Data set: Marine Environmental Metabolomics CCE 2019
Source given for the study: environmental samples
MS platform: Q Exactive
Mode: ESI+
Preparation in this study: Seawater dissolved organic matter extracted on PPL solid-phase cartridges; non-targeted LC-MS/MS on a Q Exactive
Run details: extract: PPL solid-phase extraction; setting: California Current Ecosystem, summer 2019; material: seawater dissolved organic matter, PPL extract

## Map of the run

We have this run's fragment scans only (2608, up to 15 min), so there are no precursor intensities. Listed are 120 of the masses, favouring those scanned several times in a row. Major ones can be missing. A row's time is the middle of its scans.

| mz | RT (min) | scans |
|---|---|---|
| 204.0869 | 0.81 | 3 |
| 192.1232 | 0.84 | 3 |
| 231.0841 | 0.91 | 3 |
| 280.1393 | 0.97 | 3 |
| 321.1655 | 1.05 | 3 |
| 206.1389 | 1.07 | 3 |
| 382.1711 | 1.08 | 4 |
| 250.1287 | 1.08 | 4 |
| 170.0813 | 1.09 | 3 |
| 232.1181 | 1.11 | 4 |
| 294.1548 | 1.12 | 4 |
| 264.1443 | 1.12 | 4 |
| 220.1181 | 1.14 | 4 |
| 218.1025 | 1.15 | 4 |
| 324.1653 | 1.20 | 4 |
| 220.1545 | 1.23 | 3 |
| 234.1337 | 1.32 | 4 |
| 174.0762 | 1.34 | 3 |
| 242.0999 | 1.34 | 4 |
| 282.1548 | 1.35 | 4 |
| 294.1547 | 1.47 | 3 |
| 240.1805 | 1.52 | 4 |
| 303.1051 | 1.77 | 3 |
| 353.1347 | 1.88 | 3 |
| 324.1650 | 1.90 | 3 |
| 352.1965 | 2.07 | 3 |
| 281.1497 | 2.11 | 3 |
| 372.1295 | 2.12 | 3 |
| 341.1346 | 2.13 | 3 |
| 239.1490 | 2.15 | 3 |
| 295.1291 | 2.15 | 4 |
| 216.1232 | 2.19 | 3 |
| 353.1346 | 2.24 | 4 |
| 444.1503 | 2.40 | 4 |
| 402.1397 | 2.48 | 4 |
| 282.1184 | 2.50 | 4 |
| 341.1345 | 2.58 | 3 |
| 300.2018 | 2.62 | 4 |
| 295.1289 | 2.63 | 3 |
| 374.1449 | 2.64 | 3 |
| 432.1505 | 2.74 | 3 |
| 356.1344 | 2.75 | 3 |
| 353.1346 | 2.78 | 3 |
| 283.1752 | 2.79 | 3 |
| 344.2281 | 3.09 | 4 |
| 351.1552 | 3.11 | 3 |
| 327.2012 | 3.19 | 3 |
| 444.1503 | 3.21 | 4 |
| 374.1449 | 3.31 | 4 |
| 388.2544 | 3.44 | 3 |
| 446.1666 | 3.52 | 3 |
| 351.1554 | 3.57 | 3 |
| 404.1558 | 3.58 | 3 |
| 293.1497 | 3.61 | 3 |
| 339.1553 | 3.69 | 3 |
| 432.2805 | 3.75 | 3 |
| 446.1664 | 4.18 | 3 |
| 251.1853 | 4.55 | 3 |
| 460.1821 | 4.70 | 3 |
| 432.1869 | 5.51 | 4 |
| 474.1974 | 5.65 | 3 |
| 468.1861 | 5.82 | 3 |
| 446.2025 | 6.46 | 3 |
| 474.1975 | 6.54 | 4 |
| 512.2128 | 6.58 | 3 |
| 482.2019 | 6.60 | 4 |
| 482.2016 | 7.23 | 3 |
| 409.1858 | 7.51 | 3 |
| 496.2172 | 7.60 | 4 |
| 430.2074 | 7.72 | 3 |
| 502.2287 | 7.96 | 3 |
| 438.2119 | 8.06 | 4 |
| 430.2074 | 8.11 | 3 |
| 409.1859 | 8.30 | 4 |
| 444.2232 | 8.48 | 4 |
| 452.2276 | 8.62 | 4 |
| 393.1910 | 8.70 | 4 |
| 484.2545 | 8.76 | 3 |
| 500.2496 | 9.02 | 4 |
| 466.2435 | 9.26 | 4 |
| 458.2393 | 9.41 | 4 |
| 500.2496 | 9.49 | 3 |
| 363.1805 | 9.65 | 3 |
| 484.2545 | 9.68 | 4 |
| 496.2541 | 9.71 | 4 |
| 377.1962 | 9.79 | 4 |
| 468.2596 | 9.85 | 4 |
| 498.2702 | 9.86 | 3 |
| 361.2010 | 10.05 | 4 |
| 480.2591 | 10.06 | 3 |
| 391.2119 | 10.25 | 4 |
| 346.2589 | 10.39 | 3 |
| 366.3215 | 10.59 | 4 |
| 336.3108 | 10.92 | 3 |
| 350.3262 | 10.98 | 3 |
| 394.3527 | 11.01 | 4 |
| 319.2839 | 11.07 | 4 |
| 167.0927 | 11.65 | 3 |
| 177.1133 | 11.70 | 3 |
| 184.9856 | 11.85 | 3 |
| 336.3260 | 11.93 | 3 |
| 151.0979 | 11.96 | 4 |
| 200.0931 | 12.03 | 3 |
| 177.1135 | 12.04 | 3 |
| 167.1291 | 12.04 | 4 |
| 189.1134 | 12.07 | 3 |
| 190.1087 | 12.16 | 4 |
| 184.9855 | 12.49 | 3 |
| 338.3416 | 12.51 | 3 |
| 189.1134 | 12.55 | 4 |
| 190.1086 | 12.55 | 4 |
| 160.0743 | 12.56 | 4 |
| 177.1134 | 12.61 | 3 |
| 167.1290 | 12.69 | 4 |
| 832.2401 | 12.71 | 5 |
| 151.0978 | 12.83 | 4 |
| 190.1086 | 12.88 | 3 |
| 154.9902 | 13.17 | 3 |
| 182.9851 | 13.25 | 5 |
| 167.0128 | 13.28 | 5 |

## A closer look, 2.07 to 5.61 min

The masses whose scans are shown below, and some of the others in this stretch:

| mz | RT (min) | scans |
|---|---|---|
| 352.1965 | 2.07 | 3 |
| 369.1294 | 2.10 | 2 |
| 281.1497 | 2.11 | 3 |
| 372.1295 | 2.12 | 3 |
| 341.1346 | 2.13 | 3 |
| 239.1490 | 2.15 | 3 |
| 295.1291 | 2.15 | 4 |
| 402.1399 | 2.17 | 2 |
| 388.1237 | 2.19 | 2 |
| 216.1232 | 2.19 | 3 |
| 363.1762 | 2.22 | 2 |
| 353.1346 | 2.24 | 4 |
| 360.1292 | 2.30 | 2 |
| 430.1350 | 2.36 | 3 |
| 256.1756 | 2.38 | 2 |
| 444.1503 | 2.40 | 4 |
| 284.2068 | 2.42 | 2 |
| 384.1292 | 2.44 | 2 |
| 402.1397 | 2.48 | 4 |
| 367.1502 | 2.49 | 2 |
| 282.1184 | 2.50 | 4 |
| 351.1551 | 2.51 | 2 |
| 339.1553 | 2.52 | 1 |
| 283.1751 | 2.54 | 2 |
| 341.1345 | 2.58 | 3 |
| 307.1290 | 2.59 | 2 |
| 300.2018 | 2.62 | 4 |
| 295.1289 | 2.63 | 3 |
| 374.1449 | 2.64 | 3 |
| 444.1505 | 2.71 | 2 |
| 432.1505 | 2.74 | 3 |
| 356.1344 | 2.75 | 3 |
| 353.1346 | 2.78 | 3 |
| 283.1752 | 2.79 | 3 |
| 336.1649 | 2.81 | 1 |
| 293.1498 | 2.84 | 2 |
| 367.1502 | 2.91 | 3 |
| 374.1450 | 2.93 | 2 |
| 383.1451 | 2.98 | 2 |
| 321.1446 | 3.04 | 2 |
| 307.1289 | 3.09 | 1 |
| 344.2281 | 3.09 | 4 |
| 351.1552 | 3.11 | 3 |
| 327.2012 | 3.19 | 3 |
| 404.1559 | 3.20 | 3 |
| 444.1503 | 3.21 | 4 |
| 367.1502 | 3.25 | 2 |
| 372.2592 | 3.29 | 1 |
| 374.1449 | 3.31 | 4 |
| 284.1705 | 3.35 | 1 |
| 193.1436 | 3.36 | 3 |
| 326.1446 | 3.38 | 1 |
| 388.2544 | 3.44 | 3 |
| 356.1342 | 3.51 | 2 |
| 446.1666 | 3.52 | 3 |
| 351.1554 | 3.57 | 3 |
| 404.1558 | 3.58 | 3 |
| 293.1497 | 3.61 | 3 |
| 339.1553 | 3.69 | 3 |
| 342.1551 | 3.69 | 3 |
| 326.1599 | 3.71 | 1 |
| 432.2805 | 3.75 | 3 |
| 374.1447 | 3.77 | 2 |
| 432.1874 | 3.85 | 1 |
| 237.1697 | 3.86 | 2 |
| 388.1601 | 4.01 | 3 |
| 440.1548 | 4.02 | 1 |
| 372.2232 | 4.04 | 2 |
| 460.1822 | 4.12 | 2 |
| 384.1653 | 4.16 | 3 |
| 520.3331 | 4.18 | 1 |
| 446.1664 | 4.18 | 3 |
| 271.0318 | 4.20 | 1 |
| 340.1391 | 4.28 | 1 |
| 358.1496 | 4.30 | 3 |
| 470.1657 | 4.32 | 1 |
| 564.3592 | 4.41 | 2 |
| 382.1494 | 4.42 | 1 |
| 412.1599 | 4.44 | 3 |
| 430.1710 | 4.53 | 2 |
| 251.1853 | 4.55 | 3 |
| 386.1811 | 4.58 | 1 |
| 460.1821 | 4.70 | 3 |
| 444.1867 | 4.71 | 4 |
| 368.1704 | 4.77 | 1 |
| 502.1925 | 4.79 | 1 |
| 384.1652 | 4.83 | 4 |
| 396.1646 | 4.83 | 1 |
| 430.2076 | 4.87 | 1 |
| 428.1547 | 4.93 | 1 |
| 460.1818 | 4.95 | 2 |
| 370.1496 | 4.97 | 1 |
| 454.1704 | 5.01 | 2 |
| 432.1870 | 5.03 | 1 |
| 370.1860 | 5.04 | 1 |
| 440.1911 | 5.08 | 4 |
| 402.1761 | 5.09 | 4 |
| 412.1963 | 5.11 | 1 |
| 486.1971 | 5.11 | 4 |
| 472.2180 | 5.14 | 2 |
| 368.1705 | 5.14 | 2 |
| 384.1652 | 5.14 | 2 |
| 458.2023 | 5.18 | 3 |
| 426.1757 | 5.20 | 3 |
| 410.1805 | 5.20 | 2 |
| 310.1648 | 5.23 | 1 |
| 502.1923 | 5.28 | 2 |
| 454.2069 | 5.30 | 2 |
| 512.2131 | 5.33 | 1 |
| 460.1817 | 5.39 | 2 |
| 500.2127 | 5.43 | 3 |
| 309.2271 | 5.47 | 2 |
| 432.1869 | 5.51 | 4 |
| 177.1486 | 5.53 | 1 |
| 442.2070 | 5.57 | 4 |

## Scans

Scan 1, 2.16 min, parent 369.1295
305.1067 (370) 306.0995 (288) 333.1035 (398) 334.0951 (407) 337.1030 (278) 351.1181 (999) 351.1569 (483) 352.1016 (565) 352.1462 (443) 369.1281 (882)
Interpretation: Composition C16H21N2O8+; not identified further. A better scan would help confirm this.
Peak assignments: 306.0995 = C15H16NO6+ (loss of CH5NO2); 337.1030 = C15H17N2O7+ (loss of CH4O); 369.1281 = C16H21N2O8+ precursor

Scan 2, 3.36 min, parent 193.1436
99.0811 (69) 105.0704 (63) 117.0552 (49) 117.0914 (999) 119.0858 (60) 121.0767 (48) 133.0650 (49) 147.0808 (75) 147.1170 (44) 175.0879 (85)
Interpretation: Ion C9H21O4+, likely [M+H]+ of C9H20O4; structure open.
Peak assignments: 99.0811 = C6H11O+; 105.0704 = C8H9+; 117.0914 = C6H13O2+ (loss of C3H8O2)

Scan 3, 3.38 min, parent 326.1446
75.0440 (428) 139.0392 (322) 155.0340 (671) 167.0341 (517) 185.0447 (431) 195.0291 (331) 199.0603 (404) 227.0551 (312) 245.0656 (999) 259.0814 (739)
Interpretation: Ion C12H24NO9+, likely [M+NH4]+ of C12H20O9; structure open.
Peak assignments: 75.0440 = C3H7O2+; 139.0392 = C7H7O3+; 155.0340 = C7H7O4+; 167.0341 = C8H7O4+; 195.0291 = C9H7O5+; 199.0603 = C9H11O5+; 227.0551 = C10H11O6+; 245.0656 = C10H13O7+; 259.0814 = C11H15O7+

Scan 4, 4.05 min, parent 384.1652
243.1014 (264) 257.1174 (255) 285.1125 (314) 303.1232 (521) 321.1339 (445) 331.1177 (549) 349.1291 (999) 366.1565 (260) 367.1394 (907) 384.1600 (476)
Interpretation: Composition C18H26NO8+; not identified further.
Peak assignments: 257.1174 = C16H17O3+; 285.1125 = C17H17O4+; 303.1232 = C17H19O5+; 321.1339 = C17H21O6+ (loss of CH5NO2); 331.1177 = C18H19O6+ (loss of 2 H2O + NH3); 349.1291 = C18H21O7+ (loss of H2O + NH3); 366.1565 = C18H24NO7+ (loss of H2O); 367.1394 = C18H23O8+ (loss of NH3)

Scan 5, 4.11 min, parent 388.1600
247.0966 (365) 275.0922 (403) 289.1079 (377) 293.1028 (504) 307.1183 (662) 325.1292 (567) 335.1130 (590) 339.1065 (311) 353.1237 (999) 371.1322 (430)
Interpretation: Ion C17H26NO9+, likely [M+NH4]+ of C17H22O9; structure open. Class: Prenol lipids.
Peak assignments: 247.0966 = C14H15O4+; 275.0922 = C15H15O5+; 289.1079 = C16H17O5+; 293.1028 = C15H17O6+; 307.1183 = C16H19O6+; 325.1292 = C16H21O7+ (loss of CH5NO2); 335.1130 = C17H19O7+ (loss of 2 H2O + NH3); 353.1237 = C17H21O8+ (loss of H2O + NH3)

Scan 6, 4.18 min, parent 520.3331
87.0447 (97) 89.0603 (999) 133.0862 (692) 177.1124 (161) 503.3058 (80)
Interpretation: [M+NH4]+ of undecaethylene glycol (C22H46O12); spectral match. OCCOCCOCCOCCOCCOCCOCCOCCOCCOCCOCCO. Belongs to Organic oxygen compounds / Organooxygen compounds.
Peak assignments: 87.0447 = C4H7O2+; 89.0603 = C4H9O2+; 133.0862 = C6H13O3+; 177.1124 = C8H17O4+

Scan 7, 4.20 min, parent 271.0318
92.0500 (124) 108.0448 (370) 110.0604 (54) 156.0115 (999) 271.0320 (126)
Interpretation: Putatively sulfamethizole (C9H10N4O2S2, [M+H]+): Cc1nnc(NS(=O)(=O)c2ccc(N)cc2)s1.
Peak assignments: 92.0500 = C6H6N+; 108.0448 = C6H6NO+; 110.0604 = C6H8NO+; 156.0115 = C6H6NO2S+; 271.0320 = C9H11N4O2S2+ precursor

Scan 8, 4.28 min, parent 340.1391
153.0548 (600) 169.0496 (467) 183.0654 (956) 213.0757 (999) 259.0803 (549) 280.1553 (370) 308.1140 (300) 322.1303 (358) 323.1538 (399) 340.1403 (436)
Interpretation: Composition C16H22NO7+; not identified further.
Peak assignments: 153.0548 = C8H9O3+; 169.0496 = C8H9O4+; 183.0654 = C9H11O4+; 213.0757 = C10H13O5+; 308.1140 = C15H18NO6+ (loss of CH4O); 322.1303 = C16H20NO6+ (loss of H2O); 340.1403 = C16H22NO7+ precursor

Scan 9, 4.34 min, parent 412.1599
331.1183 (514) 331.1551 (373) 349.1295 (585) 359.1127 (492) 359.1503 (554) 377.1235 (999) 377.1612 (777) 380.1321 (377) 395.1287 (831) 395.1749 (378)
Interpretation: Composition C19H26NO9+; not identified further.
Peak assignments: 331.1183 = C18H19O6+; 349.1295 = C18H21O7+ (loss of CH5NO2); 359.1127 = C19H19O7+ (loss of 2 H2O + NH3); 377.1235 = C19H21O8+ (loss of H2O + NH3)

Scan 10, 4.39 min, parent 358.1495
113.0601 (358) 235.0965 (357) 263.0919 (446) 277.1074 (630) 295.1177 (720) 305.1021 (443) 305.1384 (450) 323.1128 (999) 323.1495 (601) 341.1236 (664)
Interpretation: Ion C16H24NO8+, likely [M+NH4]+ of C16H20O8; structure open.
Peak assignments: 113.0601 = C6H9O2+; 235.0965 = C13H15O4+; 263.0919 = C14H15O5+; 277.1074 = C15H17O5+; 295.1177 = C15H19O6+ (loss of CH5NO2); 305.1021 = C16H17O6+ (loss of 2 H2O + NH3); 323.1128 = C16H19O7+ (loss of H2O + NH3); 341.1236 = C16H21O8+ (loss of NH3)

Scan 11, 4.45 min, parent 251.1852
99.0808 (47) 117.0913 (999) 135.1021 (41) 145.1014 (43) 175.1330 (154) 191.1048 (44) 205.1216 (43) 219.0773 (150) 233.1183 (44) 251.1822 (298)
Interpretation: Ion C12H27O5+, likely [M+H]+ of C12H26O5; structure open.
Peak assignments: 99.0808 = C6H11O+; 117.0913 = C6H13O2+; 135.1021 = C6H15O3+; 175.1330 = C9H19O3+ (loss of C3H8O2)

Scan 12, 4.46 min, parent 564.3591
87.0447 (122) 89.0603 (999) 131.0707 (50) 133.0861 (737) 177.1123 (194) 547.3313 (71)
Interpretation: Level 3: C24H50O13 | [M+NH4]+ | dodecaethylene glycol or isomer | O(CCOCCO)CCOCCOCCOCCOCCOCCOCCOCCOCCOCCO.
Peak assignments: 87.0447 = C4H7O2+; 89.0603 = C4H9O2+; 131.0707 = C6H11O3+; 133.0861 = C6H13O3+; 177.1123 = C8H17O4+

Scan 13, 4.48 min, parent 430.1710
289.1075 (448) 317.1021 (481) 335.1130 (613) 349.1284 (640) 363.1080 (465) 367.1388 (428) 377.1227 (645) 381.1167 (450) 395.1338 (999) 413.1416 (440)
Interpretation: Ion C19H28NO10+, likely [M+NH4]+ of C19H24O10; structure open.
Peak assignments: 289.1075 = C16H17O5+; 317.1021 = C17H17O6+; 335.1130 = C17H19O7+; 349.1284 = C18H21O7+; 363.1080 = C18H19O8+; 367.1388 = C18H23O8+ (loss of CH5NO2); 395.1338 = C19H23O9+ (loss of H2O + NH3)

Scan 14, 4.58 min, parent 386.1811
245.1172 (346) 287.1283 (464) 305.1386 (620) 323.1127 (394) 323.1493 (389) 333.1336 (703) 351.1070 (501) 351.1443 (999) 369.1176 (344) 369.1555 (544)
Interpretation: Ion C18H28NO8+, likely [M+NH4]+ of C18H24O8; structure open.
Peak assignments: 245.1172 = C15H17O3+; 287.1283 = C17H19O4+; 305.1386 = C17H21O5+; 323.1127 = C16H19O7+; 323.1493 = C17H23O6+ (loss of CH5NO2); 333.1336 = C18H21O6+ (loss of 2 H2O + NH3); 351.1443 = C18H23O7+ (loss of H2O + NH3); 369.1555 = C18H25O8+ (loss of NH3)

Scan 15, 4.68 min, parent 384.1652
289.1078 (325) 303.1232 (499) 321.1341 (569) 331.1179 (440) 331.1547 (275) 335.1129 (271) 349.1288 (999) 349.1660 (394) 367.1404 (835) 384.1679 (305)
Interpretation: Composition C18H26NO8+; not identified further.
Peak assignments: 289.1078 = C16H17O5+; 303.1232 = C17H19O5+; 321.1341 = C17H21O6+ (loss of CH5NO2); 331.1179 = C18H19O6+ (loss of 2 H2O + NH3); 335.1129 = C17H19O7+; 349.1288 = C18H21O7+ (loss of H2O + NH3); 367.1404 = C18H23O8+ (loss of NH3); 384.1679 = C18H26NO8+ precursor

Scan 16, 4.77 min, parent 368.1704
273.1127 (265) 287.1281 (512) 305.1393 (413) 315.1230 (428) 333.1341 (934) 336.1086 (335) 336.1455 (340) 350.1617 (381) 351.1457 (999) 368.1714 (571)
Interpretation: Composition C18H26NO7+; not identified further.
Peak assignments: 273.1127 = C16H17O4+; 287.1281 = C17H19O4+; 305.1393 = C17H21O5+ (loss of CH5NO2); 315.1230 = C18H19O5+ (loss of 2 H2O + NH3); 333.1341 = C18H21O6+ (loss of H2O + NH3); 336.1455 = C17H22NO6+ (loss of CH4O); 350.1617 = C18H24NO6+ (loss of H2O); 351.1457 = C18H23O7+ (loss of NH3); 368.1714 = C18H26NO7+ precursor

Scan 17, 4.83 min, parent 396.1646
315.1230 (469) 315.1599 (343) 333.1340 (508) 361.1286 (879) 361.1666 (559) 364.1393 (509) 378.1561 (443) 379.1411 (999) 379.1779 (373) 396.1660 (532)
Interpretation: Composition C19H26NO8+; not identified further.
Peak assignments: 315.1230 = C18H19O5+; 333.1340 = C18H21O6+ (loss of CH5NO2); 361.1286 = C19H21O7+ (loss of H2O + NH3); 364.1393 = C18H22NO7+ (loss of CH4O); 378.1561 = C19H24NO7+ (loss of H2O); 379.1411 = C19H23O8+ (loss of NH3); 396.1660 = C19H26NO8+ precursor

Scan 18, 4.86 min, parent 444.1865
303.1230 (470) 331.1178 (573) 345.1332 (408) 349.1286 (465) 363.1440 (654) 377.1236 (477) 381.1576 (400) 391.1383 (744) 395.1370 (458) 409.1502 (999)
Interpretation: Ion C20H30NO10+, likely [M+NH4]+ of C20H26O10; structure open.
Peak assignments: 303.1230 = C17H19O5+; 331.1178 = C18H19O6+; 345.1332 = C19H21O6+; 349.1286 = C18H21O7+; 363.1440 = C19H23O7+; 377.1236 = C19H21O8+; 409.1502 = C20H25O9+ (loss of H2O + NH3)

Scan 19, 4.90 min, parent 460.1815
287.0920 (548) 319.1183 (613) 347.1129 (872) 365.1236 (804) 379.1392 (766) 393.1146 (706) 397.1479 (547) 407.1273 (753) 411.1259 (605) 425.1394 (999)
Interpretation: Ion C20H30NO11+, likely [M+NH4]+ of C20H26O11; structure open.
Peak assignments: 319.1183 = C17H19O6+; 347.1129 = C18H19O7+; 365.1236 = C18H21O8+; 379.1392 = C19H23O8+

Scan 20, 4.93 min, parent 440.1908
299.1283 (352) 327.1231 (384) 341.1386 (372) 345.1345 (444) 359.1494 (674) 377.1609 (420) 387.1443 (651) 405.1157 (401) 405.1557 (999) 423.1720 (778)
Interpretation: Ion C21H30NO9+, likely [M+NH4]+ of C21H26O9; structure open.
Peak assignments: 299.1283 = C18H19O4+; 327.1231 = C19H19O5+; 341.1386 = C20H21O5+; 345.1345 = C19H21O6+; 359.1494 = C20H23O6+; 377.1609 = C20H25O7+ (loss of CH5NO2); 387.1443 = C21H23O7+ (loss of 2 H2O + NH3); 405.1557 = C21H25O8+ (loss of H2O + NH3)

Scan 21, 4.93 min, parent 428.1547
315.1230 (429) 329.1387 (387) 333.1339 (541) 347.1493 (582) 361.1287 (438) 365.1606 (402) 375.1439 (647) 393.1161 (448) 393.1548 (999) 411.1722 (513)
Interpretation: Tentative composition C19H26NO10+.

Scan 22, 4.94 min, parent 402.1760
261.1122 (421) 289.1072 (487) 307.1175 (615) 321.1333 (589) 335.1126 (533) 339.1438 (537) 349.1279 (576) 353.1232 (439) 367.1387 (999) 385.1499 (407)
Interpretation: Ion C18H28NO9+, likely [M+NH4]+ of C18H24O9; structure open.
Peak assignments: 261.1122 = C15H17O4+; 289.1072 = C16H17O5+; 321.1333 = C17H21O6+; 335.1126 = C17H19O7+; 339.1438 = C17H23O7+ (loss of CH5NO2); 353.1232 = C17H21O8+; 367.1387 = C18H23O8+ (loss of H2O + NH3); 385.1499 = C18H25O9+ (loss of NH3)

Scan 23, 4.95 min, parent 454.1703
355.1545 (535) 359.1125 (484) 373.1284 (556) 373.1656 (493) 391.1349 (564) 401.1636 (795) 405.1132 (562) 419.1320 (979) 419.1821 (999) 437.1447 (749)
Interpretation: Tentative composition C21H28NO10+. A better scan would help confirm this.

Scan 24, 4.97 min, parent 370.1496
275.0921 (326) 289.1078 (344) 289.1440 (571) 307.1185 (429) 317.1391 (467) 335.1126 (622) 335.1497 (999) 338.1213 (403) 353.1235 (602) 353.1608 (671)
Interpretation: Composition C17H24NO8+; not identified further.
Peak assignments: 275.0921 = C15H15O5+; 289.1078 = C16H17O5+; 307.1185 = C16H19O6+ (loss of CH5NO2); 335.1126 = C17H19O7+ (loss of H2O + NH3); 353.1235 = C17H21O8+ (loss of NH3)

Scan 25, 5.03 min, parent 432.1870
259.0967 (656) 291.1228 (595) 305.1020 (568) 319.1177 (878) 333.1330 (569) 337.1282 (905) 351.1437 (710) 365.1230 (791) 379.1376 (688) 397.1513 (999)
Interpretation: Ion C19H30NO10+, likely [M+NH4]+ of C19H26O10; structure open.
Peak assignments: 291.1228 = C16H19O5+; 305.1020 = C16H17O6+; 319.1177 = C17H19O6+; 337.1282 = C17H21O7+; 365.1230 = C18H21O8+; 397.1513 = C19H25O9+ (loss of H2O + NH3)

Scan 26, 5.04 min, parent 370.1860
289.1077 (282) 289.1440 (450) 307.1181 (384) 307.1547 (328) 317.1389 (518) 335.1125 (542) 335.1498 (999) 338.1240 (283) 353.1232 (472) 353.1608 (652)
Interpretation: Composition C18H28NO7+; not identified further.
Peak assignments: 289.1077 = C16H17O5+; 289.1440 = C17H21O4+; 307.1181 = C16H19O6+; 307.1547 = C17H23O5+ (loss of CH5NO2); 317.1389 = C18H21O5+ (loss of 2 H2O + NH3); 335.1498 = C18H23O6+ (loss of H2O + NH3); 353.1608 = C18H25O7+ (loss of NH3)

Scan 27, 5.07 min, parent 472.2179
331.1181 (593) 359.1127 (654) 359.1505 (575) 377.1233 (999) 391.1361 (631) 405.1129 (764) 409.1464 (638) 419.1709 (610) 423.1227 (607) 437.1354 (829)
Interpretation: Composition C22H34NO10+; not identified further.

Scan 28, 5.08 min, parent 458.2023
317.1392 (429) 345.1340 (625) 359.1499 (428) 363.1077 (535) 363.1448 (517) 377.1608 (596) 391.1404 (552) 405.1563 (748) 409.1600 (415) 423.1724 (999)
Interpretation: Ion C21H32NO10+, likely [M+NH4]+ of C21H28O10; structure open.
Peak assignments: 317.1392 = C18H21O5+; 345.1340 = C19H21O6+; 359.1499 = C20H23O6+; 363.1077 = C18H19O8+; 363.1448 = C19H23O7+; 377.1608 = C20H25O7+; 391.1404 = C20H23O8+; 405.1563 = C21H25O8+ (loss of 2 H2O + NH3)

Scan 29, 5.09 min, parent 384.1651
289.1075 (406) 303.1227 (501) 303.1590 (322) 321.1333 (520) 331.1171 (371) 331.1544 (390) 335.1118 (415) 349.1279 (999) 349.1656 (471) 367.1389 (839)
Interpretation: Composition C18H26NO8+; not identified further.
Peak assignments: 289.1075 = C16H17O5+; 303.1227 = C17H19O5+; 321.1333 = C17H21O6+ (loss of CH5NO2); 367.1389 = C18H23O8+ (loss of NH3)

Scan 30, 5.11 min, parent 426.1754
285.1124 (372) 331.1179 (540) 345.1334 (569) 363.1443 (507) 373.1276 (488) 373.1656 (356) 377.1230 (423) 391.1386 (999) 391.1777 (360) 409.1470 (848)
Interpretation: Composition C20H28NO9+; not identified further.
Peak assignments: 285.1124 = C17H17O4+; 331.1179 = C18H19O6+; 345.1334 = C19H21O6+; 363.1443 = C19H23O7+ (loss of CH5NO2); 377.1230 = C19H21O8+

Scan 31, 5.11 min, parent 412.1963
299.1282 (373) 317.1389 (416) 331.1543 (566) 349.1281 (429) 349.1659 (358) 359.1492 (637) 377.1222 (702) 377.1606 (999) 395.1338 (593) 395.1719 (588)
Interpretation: Precursor loses NH3 to 395.1719, H2O + NH3 to 377.1606. No confident formula. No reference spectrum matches.

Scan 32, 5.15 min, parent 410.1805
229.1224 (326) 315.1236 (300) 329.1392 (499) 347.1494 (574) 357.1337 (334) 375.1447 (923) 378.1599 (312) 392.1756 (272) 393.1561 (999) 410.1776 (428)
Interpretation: Ion C20H28NO8+, likely [M+NH4]+ of C20H24O8; structure open.
Peak assignments: 229.1224 = C15H17O2+; 315.1236 = C18H19O5+; 329.1392 = C19H21O5+; 347.1494 = C19H23O6+ (loss of CH5NO2); 357.1337 = C20H21O6+ (loss of 2 H2O + NH3); 375.1447 = C20H23O7+ (loss of H2O + NH3); 393.1561 = C20H25O8+ (loss of NH3)

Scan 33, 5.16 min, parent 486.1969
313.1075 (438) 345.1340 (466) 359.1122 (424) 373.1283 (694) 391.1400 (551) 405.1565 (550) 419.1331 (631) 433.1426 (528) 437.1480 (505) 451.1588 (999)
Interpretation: Ion C22H32NO11+, likely [M+NH4]+ of C22H28O11; structure open.

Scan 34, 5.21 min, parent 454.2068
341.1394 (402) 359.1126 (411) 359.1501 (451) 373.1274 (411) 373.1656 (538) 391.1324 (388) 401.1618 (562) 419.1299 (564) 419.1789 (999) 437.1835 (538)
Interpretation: Ion C22H32NO9+, likely [M+NH4]+ of C22H28O9; structure open.

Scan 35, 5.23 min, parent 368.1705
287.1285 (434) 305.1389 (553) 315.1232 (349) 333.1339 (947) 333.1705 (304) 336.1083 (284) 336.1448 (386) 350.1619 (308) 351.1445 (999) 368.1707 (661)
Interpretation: Composition C18H26NO7+; not identified further.
Peak assignments: 287.1285 = C17H19O4+; 305.1389 = C17H21O5+ (loss of CH5NO2); 315.1232 = C18H19O5+ (loss of 2 H2O + NH3); 333.1339 = C18H21O6+ (loss of H2O + NH3); 336.1448 = C17H22NO6+ (loss of CH4O); 350.1619 = C18H24NO6+ (loss of H2O); 351.1445 = C18H23O7+ (loss of NH3); 368.1707 = C18H26NO7+ precursor

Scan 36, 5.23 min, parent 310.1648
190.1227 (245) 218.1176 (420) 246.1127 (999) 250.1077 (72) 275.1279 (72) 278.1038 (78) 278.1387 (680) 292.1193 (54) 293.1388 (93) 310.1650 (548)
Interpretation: Composition C16H24NO5+; not identified further.
Peak assignments: 190.1227 = C12H16NO+; 218.1176 = C13H16NO2+ (loss of C3H8O3); 246.1127 = C14H16NO3+; 250.1077 = C13H16NO4+ (loss of C3H8O); 275.1279 = C16H19O4+ (loss of H2O + NH3); 278.1387 = C15H20NO4+ (loss of CH4O); 293.1388 = C16H21O5+ (loss of NH3); 310.1650 = C16H24NO5+ precursor

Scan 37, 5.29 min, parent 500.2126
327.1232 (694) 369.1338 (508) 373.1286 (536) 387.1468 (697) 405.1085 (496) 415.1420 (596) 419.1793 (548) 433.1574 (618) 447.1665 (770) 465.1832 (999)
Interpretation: Tentative composition C23H34NO11+.

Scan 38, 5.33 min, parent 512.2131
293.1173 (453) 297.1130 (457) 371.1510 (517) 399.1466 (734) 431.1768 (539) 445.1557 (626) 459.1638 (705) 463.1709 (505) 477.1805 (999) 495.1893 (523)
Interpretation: Composition C24H34NO11+; not identified further.

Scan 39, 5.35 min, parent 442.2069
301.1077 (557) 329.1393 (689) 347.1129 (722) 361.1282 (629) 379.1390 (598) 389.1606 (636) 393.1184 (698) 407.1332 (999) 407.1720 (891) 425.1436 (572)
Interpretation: Ion C21H32NO9+, likely [M+NH4]+ of C21H28O9; structure open.
Peak assignments: 329.1393 = C19H21O5+; 347.1129 = C18H19O7+; 361.1282 = C19H21O7+; 379.1390 = C19H23O8+; 389.1606 = C21H25O7+ (loss of 2 H2O + NH3); 407.1720 = C21H27O8+ (loss of H2O + NH3)

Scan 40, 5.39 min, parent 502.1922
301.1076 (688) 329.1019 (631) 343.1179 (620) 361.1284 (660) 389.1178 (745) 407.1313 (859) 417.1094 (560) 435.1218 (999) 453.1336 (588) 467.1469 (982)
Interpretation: Tentative composition C22H32NO12+.

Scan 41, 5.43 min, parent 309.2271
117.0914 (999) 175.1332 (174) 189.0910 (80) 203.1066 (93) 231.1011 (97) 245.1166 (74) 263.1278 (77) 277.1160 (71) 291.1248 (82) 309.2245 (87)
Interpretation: Tentative composition C15H33O6+.
Peak assignments: 117.0914 = C6H13O2+; 175.1332 = C9H19O3+
Structure candidates for C15H32O6 [M+H]+, most likely first: 31% PPG (5), CC(O)COC(C)COC(C)COC(C)COC(C)CO; 12% CC(O)COC(C)COCC(C)OCC(C)OCC(C)O; 5% CCCOCC(O)COC(C)COC(C)COC(C)CO; 52% something else

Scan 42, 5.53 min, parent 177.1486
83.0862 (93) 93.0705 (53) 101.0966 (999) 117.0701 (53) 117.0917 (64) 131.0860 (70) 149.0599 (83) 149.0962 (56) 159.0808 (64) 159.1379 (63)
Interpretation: Ion C9H21O3+, likely [M+H]+ of C9H20O3; structure open. Class: Organooxygen compounds.
Peak assignments: 83.0862 = C6H11+; 93.0705 = C7H9+; 101.0966 = C6H13O+ (loss of C3H8O2); 117.0917 = C6H13O2+ (loss of C3H8O); 159.1379 = C9H19O2+ (loss of H2O)
Structure candidates for C9H20O3 [M+H]+, most likely first: 13% 1-(1-propoxypropan-2-yloxy)propan-2-ol, CCCOCC(C)OCC(C)O; 87% something else

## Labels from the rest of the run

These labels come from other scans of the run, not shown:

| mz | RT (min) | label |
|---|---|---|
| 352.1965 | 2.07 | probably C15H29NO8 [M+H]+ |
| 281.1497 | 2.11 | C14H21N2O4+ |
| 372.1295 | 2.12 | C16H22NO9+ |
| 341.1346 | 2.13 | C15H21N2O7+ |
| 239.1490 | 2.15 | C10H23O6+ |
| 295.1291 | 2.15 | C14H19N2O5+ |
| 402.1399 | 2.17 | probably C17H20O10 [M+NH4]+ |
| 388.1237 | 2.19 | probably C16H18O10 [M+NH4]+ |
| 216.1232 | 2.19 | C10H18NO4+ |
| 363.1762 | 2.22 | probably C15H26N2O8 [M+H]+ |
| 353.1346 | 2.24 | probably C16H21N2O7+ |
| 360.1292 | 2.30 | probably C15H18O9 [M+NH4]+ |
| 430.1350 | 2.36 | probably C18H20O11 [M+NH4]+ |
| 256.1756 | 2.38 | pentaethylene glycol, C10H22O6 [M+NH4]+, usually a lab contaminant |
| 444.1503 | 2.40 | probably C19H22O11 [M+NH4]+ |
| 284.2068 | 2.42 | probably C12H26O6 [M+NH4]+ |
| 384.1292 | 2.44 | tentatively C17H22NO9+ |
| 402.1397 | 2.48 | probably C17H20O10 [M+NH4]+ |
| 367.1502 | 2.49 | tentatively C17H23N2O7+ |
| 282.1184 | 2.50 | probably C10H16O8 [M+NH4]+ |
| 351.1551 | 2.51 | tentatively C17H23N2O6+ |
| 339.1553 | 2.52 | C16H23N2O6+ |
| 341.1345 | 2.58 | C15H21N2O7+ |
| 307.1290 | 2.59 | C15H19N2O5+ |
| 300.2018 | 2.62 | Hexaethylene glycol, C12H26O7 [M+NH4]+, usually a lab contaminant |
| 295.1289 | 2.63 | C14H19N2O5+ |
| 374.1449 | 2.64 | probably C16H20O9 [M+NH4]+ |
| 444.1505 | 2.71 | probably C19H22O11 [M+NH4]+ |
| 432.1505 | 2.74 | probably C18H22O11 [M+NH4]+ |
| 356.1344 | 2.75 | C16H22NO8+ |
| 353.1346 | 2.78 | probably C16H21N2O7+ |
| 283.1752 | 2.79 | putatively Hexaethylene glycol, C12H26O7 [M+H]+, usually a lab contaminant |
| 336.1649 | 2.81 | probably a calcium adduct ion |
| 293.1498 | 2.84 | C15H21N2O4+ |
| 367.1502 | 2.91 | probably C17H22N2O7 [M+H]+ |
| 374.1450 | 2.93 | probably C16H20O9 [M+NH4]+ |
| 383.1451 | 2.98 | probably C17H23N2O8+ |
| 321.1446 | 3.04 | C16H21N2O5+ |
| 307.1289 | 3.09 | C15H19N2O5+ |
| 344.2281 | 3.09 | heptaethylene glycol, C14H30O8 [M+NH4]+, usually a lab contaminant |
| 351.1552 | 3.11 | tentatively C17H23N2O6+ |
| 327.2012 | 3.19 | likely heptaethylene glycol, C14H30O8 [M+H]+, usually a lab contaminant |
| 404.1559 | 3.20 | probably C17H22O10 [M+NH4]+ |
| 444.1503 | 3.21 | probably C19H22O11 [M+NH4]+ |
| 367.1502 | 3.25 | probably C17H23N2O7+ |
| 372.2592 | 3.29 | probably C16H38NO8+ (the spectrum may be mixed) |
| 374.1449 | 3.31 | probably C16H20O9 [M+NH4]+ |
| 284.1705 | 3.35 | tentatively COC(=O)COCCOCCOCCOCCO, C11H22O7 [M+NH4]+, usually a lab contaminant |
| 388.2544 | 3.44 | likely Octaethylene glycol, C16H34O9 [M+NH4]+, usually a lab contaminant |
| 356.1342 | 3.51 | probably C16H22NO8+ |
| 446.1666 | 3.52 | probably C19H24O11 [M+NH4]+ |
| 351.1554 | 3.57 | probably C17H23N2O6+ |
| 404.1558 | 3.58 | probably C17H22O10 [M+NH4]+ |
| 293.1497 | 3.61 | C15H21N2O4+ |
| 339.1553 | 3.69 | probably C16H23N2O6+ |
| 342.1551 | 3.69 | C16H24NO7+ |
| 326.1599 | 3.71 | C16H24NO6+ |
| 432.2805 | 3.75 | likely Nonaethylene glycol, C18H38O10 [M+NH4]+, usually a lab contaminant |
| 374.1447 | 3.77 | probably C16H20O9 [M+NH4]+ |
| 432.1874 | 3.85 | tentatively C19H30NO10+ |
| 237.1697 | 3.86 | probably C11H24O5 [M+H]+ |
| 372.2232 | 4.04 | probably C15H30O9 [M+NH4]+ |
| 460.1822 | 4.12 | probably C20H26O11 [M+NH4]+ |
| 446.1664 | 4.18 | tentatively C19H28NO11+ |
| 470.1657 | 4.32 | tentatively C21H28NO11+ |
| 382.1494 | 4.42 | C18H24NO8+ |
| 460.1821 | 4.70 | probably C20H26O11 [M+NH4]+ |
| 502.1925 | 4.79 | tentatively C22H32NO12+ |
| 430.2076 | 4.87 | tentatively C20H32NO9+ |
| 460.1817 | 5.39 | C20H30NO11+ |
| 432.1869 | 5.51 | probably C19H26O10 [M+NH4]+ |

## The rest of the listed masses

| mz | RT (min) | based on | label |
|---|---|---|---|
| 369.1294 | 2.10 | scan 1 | probably C16H21N2O8+ |
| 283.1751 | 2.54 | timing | probably [M+H]+ of the molecule that gives 300.2018 (Hexaethylene glycol), usually a lab contaminant |
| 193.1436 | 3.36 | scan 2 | probably C9H20O4 [M+H]+ |
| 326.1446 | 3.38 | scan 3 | probably C12H20O9 [M+NH4]+ |
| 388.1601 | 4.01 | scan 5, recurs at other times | probably C17H22O9 [M+NH4]+ (perhaps background, or a peak's tail) |
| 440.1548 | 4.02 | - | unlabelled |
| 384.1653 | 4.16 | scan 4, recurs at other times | C18H26NO8+ (perhaps background, or a peak's tail) |
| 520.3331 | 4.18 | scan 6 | putatively undecaethylene glycol, C22H46O12 [M+NH4]+, usually a lab contaminant |
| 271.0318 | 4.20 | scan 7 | putatively sulfamethizole, C9H10N4O2S2 [M+H]+, often an added standard |
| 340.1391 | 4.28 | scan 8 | C16H22NO7+ |
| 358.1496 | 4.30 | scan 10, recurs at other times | probably C16H20O8 [M+NH4]+ (perhaps background, or a peak's tail) |
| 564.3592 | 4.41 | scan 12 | tentatively dodecaethylene glycol or an isomer, C24H50O13 [M+NH4]+, usually a lab contaminant |
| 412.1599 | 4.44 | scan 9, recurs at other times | C19H26NO9+ (perhaps background, or a peak's tail) |
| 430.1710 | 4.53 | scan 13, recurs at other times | probably C19H24O10 [M+NH4]+ (perhaps background, or a peak's tail) |
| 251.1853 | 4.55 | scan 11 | probably C12H26O5 [M+H]+ |
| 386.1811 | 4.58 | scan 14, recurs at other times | probably C18H24O8 [M+NH4]+ (perhaps background, or a peak's tail) |
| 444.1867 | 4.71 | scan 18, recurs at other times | probably C20H26O10 [M+NH4]+ (perhaps background, or a peak's tail) |
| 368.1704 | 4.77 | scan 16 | C18H26NO7+ |
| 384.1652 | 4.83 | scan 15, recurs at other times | C18H26NO8+ (perhaps background, or a peak's tail) |
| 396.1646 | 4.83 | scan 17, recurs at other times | C19H26NO8+ (perhaps background, or a peak's tail) |
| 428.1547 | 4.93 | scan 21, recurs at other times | tentatively C19H26NO10+ (perhaps background, or a peak's tail) |
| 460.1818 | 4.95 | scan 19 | probably C20H26O11 [M+NH4]+ |
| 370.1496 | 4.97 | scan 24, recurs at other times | C17H24NO8+ (perhaps background, or a peak's tail) |
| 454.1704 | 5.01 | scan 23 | tentatively C21H28NO10+ |
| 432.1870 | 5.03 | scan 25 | probably C19H26O10 [M+NH4]+ |
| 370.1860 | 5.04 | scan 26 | C18H28NO7+ |
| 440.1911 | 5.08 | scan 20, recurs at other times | probably C21H26O9 [M+NH4]+ (perhaps background, or a peak's tail) |
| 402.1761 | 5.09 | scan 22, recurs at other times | probably C18H24O9 [M+NH4]+ (perhaps background, or a peak's tail) |
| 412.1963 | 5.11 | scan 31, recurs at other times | unlabelled (perhaps background, or a peak's tail) |
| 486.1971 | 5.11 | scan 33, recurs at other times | probably C22H28O11 [M+NH4]+ (perhaps background, or a peak's tail) |
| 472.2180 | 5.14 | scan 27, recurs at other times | probably C22H34NO10+ (perhaps background, or a peak's tail) |
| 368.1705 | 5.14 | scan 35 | C18H26NO7+ |
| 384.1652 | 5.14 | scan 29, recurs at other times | C18H26NO8+ (perhaps background, or a peak's tail) |
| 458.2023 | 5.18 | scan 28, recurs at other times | probably C21H28O10 [M+NH4]+ (perhaps background, or a peak's tail) |
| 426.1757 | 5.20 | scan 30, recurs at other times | C20H28NO9+ (perhaps background, or a peak's tail) |
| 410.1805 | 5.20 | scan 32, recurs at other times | probably C20H24O8 [M+NH4]+ (perhaps background, or a peak's tail) |
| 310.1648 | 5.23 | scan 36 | C16H24NO5+ |
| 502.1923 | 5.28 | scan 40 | tentatively C22H32NO12+ |
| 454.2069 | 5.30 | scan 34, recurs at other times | probably C22H28O9 [M+NH4]+ (perhaps background, or a peak's tail) |
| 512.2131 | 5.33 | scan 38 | probably C24H34NO11+ |
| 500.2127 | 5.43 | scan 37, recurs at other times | tentatively C23H34NO11+ (perhaps background, or a peak's tail) |
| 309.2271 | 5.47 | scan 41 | tentatively C15H33O6+ |
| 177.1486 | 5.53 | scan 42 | probably C9H20O3 [M+H]+ |
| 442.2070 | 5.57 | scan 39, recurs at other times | probably C21H28O9 [M+NH4]+ (perhaps background, or a peak's tail) |

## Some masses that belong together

- At 2.62 min, 2 masses probably come from one molecule, Hexaethylene glycol (C12H26O7), usually a lab contaminant: 300.2018 [M+NH4]+ and 283.1751 [M+H]+.